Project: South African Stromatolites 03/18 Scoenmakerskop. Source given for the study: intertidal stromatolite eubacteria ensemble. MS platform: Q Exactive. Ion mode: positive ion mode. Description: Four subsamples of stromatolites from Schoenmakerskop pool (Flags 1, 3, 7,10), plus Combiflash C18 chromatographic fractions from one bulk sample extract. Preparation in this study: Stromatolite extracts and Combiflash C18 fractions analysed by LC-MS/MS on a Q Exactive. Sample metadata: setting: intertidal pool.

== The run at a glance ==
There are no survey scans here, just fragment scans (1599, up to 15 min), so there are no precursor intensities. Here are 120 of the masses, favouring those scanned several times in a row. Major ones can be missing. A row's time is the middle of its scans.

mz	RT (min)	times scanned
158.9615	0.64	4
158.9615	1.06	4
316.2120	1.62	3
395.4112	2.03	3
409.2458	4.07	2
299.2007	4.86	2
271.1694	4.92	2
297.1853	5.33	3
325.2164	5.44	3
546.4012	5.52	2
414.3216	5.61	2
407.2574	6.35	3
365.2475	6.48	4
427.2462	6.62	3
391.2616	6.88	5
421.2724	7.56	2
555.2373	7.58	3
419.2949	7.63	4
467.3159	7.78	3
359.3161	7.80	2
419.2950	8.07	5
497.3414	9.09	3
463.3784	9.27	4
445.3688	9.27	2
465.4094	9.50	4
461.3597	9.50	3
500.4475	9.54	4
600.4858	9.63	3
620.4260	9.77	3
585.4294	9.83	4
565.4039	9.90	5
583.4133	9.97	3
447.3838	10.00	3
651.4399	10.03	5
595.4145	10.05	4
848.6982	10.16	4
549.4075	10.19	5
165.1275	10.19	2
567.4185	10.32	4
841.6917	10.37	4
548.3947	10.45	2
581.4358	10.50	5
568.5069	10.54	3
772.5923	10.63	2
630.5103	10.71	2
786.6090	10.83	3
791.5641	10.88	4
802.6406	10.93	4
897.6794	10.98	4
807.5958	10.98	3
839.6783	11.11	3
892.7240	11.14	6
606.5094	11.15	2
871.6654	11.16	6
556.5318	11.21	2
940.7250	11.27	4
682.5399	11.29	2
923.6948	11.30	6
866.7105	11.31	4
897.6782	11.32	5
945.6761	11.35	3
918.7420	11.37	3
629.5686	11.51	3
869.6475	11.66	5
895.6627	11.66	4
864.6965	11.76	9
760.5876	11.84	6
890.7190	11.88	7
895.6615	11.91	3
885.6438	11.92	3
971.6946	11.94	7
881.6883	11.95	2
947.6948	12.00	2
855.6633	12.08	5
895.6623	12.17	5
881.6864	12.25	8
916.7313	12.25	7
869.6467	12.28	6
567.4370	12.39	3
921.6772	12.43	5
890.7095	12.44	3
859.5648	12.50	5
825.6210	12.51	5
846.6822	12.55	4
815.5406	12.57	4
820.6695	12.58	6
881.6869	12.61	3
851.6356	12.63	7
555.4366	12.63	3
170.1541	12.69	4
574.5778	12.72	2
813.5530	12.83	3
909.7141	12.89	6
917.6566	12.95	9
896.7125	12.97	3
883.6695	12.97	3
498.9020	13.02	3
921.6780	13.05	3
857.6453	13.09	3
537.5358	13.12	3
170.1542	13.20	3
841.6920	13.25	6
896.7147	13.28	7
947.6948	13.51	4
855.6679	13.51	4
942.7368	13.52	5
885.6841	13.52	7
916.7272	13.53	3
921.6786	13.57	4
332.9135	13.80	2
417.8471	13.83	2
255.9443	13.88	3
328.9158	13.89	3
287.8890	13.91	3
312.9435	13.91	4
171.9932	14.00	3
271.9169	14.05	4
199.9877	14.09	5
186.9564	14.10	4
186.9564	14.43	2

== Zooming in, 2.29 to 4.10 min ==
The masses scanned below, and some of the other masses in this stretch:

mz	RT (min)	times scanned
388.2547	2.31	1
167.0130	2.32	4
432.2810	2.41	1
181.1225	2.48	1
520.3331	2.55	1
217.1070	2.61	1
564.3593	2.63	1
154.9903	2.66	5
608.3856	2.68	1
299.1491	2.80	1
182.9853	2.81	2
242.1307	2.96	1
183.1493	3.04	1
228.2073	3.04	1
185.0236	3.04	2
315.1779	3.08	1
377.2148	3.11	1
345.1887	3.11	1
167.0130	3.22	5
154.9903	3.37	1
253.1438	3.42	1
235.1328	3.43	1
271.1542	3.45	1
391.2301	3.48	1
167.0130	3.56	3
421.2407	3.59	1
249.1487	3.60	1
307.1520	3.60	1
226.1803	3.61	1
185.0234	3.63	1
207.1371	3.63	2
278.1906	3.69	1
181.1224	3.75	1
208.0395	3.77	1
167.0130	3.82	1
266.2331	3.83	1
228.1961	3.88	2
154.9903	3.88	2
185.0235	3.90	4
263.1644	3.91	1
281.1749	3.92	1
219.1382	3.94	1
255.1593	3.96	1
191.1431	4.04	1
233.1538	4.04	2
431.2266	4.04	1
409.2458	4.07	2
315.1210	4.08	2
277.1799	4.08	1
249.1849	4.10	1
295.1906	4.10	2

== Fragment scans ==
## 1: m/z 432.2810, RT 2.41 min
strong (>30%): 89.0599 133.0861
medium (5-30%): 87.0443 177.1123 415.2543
Likely Nonaethylene glycol, OCCOCCOCCOCCOCCOCCOCCOCCOCCO (C18H38O10, [M+NH4]+). Class: Organooxygen compounds.
Assigned peaks:
87.0443: C4H7O2+
89.0599: C4H9O2+ (piece *CCOCCO)
133.0861: C6H13O3+ (piece *CCOCCOCCO)
177.1123: C8H17O4+ (piece *CCOCCOCCOCCO)
415.2543: C18H39O10+
Structure candidates for C18H38O10 [M+NH4]+, most likely first:
Nonaethylene glycol, OCCOCCOCCOCCOCCOCCOCCOCCOCCO 0.75
other 0.25

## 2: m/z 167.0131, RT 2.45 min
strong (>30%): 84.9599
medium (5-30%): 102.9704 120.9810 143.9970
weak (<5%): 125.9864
Likely inorganic or metal-containing ion.

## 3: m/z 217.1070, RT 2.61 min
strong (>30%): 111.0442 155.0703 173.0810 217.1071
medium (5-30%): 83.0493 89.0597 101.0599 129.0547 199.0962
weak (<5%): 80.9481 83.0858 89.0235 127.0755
Tentatively Lactone G (AA-DEG), O=C1CCCCC(=O)OCCOCCO1 (C10H16O5, [M+H]+).
Assigned peaks:
83.0493: C5H7O+
89.0597: C4H9O2+
101.0599: C5H9O2+
111.0442: C6H7O2+
127.0755: C7H11O2+
129.0547: C6H9O3+
155.0703: C8H11O3+
173.0810: C8H13O4+
199.0962: C10H15O4+
217.1071: C10H17O5+ (precursor)
Structure candidates for C10H16O5 [M+H]+, most likely first:
Lactone G (AA-DEG), O=C1CCCCC(=O)OCCOCCO1 0.62
other 0.38

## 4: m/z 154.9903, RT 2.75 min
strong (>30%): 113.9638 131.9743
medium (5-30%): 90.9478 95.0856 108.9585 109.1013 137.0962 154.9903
Reads as iron adduct ion (FeC4H7N2O+).

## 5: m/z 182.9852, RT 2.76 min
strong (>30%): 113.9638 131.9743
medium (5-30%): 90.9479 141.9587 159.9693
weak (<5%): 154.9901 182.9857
Likely inorganic or metal-containing ion.

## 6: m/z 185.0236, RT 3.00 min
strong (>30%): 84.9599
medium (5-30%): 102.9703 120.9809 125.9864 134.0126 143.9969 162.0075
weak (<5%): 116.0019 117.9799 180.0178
Reads as calcium adduct ion (CaC5H9N2O3+).

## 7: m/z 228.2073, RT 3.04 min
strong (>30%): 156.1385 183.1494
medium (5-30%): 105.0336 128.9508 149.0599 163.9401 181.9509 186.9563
Best ion formula, uncertain: C12H26N3O+. This spectrum alone may not be enough to confirm it.
Assigned peaks:
105.0336: C7H5O+
156.1385: C9H18NO+
183.1494: C10H19N2O+

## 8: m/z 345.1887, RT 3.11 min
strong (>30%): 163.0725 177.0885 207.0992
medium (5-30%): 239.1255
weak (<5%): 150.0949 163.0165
Best ion formula, uncertain: C13H25N6O5+. Another ion of the same compound would help confirm this.
Assigned peaks:
163.0725: C6H7N6+
177.0885: C7H9N6+
239.1255: C9H15N6O2+

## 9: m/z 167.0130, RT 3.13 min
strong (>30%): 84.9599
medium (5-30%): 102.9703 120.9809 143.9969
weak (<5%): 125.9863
Likely inorganic or metal-containing ion.

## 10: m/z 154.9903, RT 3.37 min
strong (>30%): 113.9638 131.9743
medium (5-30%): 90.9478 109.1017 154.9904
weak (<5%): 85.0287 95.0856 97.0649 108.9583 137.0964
Reads as iron adduct ion (FeC4H7N2O+).

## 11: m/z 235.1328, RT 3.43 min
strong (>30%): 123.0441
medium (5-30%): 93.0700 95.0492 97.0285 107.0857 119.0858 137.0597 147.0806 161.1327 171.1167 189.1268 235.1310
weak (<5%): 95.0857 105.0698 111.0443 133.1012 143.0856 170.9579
Ion formula C14H19O3+; adduct and structure open.
Assigned peaks:
93.0700: C7H9+
95.0492: C6H7O+
95.0857: C7H11+
97.0285: C5H5O2+
105.0698: C8H9+
107.0857: C8H11+
111.0443: C6H7O2+
119.0858: C9H11+
123.0441: C7H7O2+
133.1012: C10H13+
137.0597: C8H9O2+
147.0806: C10H11O+
161.1327: C12H17+
171.1167: C13H15+
189.1268: C13H17O+
235.1310: C14H19O3+ (precursor)

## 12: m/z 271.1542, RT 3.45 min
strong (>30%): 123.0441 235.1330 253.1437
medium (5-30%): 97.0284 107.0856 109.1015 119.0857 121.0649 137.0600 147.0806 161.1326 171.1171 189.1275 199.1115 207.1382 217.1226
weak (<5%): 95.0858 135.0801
Ion formula C14H23O5+; adduct and structure open.
Assigned peaks:
95.0858: C7H11+
97.0284: C5H5O2+
107.0856: C8H11+
109.1015: C8H13+
119.0857: C9H11+
121.0649: C8H9O+
123.0441: C7H7O2+
135.0801: C9H11O+
137.0600: C8H9O2+
147.0806: C10H11O+
161.1326: C12H17+
171.1171: C13H15+
189.1275: C13H17O+
199.1115: C14H15O+
207.1382: C13H19O2+
217.1226: C14H17O2+
235.1330: C14H19O3+
253.1437: C14H21O4+

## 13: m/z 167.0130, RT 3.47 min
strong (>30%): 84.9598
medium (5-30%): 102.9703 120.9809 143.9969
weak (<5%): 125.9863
Likely inorganic or metal-containing ion.

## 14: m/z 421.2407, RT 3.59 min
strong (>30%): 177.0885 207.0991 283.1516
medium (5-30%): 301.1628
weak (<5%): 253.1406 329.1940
Likely COCOCN(COC)c1nc(N(COC)COC)nc(N(COC)COC)n1 (C16H32N6O7, [M+H]+). Class: Organonitrogen compounds.
Assigned peaks:
177.0885: C7H9N6+
207.0991: C8H11N6O+
253.1406: C9H21N2O6+
301.1628: C11H21N6O4+
329.1940: C13H25N6O4+
Structure candidates for C16H32N6O7 [M+H]+, most likely first:
COCOCN(COC)c1nc(N(COC)COC)nc(N(COC)COC)n1 0.76
other 0.24

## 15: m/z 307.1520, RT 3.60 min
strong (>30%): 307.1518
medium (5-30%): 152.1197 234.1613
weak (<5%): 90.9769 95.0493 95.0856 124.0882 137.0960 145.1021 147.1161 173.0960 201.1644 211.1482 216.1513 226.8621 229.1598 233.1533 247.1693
Best ion formula, uncertain: C15H24NaO5+. Another ion of the same compound would help confirm this.
Assigned peaks:
95.0493: C6H7O+
95.0856: C7H11+
137.0960: C9H13O+
145.1021: C11H13+
147.1161: C11H15+
173.0960: C12H13O+
216.1513: C15H20O+•
233.1533: C15H21O2+
307.1518: C15H24NaO5+ (precursor)

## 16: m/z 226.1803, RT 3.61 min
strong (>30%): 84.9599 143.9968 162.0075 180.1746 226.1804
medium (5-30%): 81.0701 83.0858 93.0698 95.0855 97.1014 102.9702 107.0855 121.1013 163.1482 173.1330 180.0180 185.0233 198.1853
Best ion formula, uncertain: C13H24NO2+. Some main peaks are unassigned, so the spectrum may be mixed.

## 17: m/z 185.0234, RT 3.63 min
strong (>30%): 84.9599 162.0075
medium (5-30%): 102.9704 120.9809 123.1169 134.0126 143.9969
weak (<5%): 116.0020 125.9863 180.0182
Reads as calcium adduct ion (CaC5H9N2O3+).

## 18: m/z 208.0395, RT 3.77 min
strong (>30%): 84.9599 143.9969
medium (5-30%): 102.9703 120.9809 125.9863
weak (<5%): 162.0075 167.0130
Reads as calcium adduct ion (CaC7H10N3O2+).

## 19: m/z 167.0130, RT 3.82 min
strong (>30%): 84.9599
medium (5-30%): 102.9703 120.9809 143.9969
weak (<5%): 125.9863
Likely inorganic or metal-containing ion.

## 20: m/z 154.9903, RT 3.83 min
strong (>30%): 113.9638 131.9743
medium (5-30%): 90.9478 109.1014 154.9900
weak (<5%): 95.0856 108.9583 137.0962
Reads as iron adduct ion (FeC4H7N2O+).

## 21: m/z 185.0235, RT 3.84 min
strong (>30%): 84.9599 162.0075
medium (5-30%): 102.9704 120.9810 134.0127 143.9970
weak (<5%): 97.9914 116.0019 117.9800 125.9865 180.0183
Reads as calcium adduct ion (CaC5H9N2O3+).

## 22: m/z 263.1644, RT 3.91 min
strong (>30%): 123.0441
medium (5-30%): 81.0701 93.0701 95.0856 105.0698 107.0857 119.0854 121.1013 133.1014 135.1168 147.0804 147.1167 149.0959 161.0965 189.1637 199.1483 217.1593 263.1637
Ion formula C16H23O3+; adduct and structure open.
Assigned peaks:
81.0701: C6H9+
93.0701: C7H9+
95.0856: C7H11+
105.0698: C8H9+
107.0857: C8H11+
119.0854: C9H11+
123.0441: C7H7O2+
133.1014: C10H13+
135.1168: C10H15+
147.0804: C10H11O+
147.1167: C11H15+
149.0959: C10H13O+
161.0965: C11H13O+
189.1637: C14H21+
199.1483: C15H19+
217.1593: C15H21O+
263.1637: C16H23O3+ (precursor)

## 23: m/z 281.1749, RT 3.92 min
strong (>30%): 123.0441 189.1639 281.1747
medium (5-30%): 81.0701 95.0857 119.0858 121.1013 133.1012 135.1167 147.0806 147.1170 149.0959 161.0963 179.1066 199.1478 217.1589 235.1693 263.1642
Ion formula C16H25O4+; adduct and structure open.
Assigned peaks:
81.0701: C6H9+
95.0857: C7H11+
119.0858: C9H11+
123.0441: C7H7O2+
133.1012: C10H13+
135.1167: C10H15+
147.0806: C10H11O+
147.1170: C11H15+
149.0959: C10H13O+
161.0963: C11H13O+
179.1066: C11H15O2+
189.1639: C14H21+
199.1478: C15H19+
217.1589: C15H21O+
235.1693: C15H23O2+
263.1642: C16H23O3+
281.1747: C16H25O4+ (precursor)

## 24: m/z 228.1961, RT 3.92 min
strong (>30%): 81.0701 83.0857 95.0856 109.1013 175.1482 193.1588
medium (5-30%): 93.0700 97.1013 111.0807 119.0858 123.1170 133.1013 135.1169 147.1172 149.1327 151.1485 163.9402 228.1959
Ion formula C13H26NO2+; adduct and structure open. Class: Fatty Acyls.
Assigned peaks:
81.0701: C6H9+
83.0857: C6H11+
93.0700: C7H9+
95.0856: C7H11+
97.1013: C7H13+
109.1013: C8H13+
111.0807: C7H11O+
119.0858: C9H11+
123.1170: C9H15+
133.1013: C10H13+
135.1169: C10H15+
147.1172: C11H15+
149.1327: C11H17+
151.1485: C11H19+
175.1482: C13H19+
193.1588: C13H21O+
228.1959: C13H26NO2+ (precursor)

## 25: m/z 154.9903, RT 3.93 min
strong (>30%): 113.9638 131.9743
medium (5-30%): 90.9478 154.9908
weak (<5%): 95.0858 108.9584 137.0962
Reads as iron adduct ion (FeC4H7N2O+).

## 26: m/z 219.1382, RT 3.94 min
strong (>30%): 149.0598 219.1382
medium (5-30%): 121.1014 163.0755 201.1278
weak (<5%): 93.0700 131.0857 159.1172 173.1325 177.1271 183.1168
Ion formula C14H19O2+; adduct and structure open.
Assigned peaks:
149.0598: C9H9O2+
159.1172: C12H15+
163.0755: C10H11O2+
173.1325: C13H17+
177.1271: C12H17O+
183.1168: C14H15+
201.1278: C14H17O+
219.1382: C14H19O2+ (precursor)

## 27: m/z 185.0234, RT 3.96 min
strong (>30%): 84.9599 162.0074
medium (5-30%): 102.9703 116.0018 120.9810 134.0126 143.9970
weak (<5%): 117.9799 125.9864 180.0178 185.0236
Reads as calcium adduct ion (CaC5H9N2O3+).

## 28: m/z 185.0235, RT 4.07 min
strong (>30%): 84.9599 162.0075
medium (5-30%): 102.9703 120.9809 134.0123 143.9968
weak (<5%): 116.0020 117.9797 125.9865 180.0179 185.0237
Reads as calcium adduct ion (CaC5H9N2O3+).

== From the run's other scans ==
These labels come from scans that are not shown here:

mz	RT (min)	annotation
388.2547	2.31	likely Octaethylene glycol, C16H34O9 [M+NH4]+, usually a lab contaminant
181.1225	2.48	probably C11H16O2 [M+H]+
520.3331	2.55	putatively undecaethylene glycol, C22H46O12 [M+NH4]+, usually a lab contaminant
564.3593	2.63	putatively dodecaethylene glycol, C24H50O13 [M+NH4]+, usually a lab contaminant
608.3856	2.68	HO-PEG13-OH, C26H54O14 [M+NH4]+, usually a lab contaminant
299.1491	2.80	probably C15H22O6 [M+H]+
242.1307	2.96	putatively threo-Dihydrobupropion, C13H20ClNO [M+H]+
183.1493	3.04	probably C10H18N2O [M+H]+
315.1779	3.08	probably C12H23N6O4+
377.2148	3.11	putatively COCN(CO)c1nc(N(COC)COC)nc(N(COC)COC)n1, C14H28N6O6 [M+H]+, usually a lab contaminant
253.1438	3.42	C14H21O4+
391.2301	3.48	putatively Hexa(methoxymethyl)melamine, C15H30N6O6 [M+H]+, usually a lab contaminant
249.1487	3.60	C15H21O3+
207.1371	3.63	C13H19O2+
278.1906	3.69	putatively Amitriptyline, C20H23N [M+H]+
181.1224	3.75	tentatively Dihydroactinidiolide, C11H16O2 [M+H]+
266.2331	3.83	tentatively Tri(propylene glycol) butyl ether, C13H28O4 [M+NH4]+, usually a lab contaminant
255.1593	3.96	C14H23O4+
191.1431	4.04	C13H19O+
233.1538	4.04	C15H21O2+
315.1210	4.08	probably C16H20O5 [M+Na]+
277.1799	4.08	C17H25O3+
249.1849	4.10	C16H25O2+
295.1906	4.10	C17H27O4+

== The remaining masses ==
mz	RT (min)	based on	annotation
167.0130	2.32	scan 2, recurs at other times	probably an inorganic or metal-containing ion (perhaps background, or a peak's tail)
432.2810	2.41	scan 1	likely Nonaethylene glycol, C18H38O10 [M+NH4]+, usually a lab contaminant
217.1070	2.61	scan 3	tentatively Lactone G (AA-DEG), C10H16O5 [M+H]+, usually a lab contaminant
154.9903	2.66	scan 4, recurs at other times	probably an iron adduct ion (perhaps background, or a peak's tail)
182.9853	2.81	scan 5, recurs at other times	probably an inorganic or metal-containing ion (perhaps background, or a peak's tail)
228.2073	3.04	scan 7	tentatively C12H26N3O+
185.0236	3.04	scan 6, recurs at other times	probably a calcium adduct ion (perhaps background, or a peak's tail)
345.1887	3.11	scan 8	tentatively C13H25N6O5+
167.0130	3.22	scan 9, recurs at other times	probably an inorganic or metal-containing ion (perhaps background, or a peak's tail)
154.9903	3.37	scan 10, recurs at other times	probably an iron adduct ion (perhaps background, or a peak's tail)
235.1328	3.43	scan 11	C14H19O3+
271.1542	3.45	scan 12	C14H23O5+
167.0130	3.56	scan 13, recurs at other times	probably an inorganic or metal-containing ion (perhaps background, or a peak's tail)
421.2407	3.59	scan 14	likely COCOCN(COC)c1nc(N(COC)COC)nc(N(COC)COC)n1, C16H32N6O7 [M+H]+, usually a lab contaminant
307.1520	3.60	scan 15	tentatively C15H24NaO5+
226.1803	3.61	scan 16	tentatively C13H24NO2+ (the spectrum may be mixed)
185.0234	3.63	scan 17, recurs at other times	probably a calcium adduct ion (perhaps background, or a peak's tail)
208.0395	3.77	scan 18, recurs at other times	probably a calcium adduct ion (perhaps background, or a peak's tail)
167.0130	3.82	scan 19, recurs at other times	probably an inorganic or metal-containing ion (perhaps background, or a peak's tail)
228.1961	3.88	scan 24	C13H26NO2+
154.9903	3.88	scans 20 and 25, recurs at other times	probably an iron adduct ion (perhaps background, or a peak's tail)
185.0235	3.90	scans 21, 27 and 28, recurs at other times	probably a calcium adduct ion (perhaps background, or a peak's tail)
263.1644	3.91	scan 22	C16H23O3+
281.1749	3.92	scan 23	C16H25O4+
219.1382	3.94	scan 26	C14H19O2+
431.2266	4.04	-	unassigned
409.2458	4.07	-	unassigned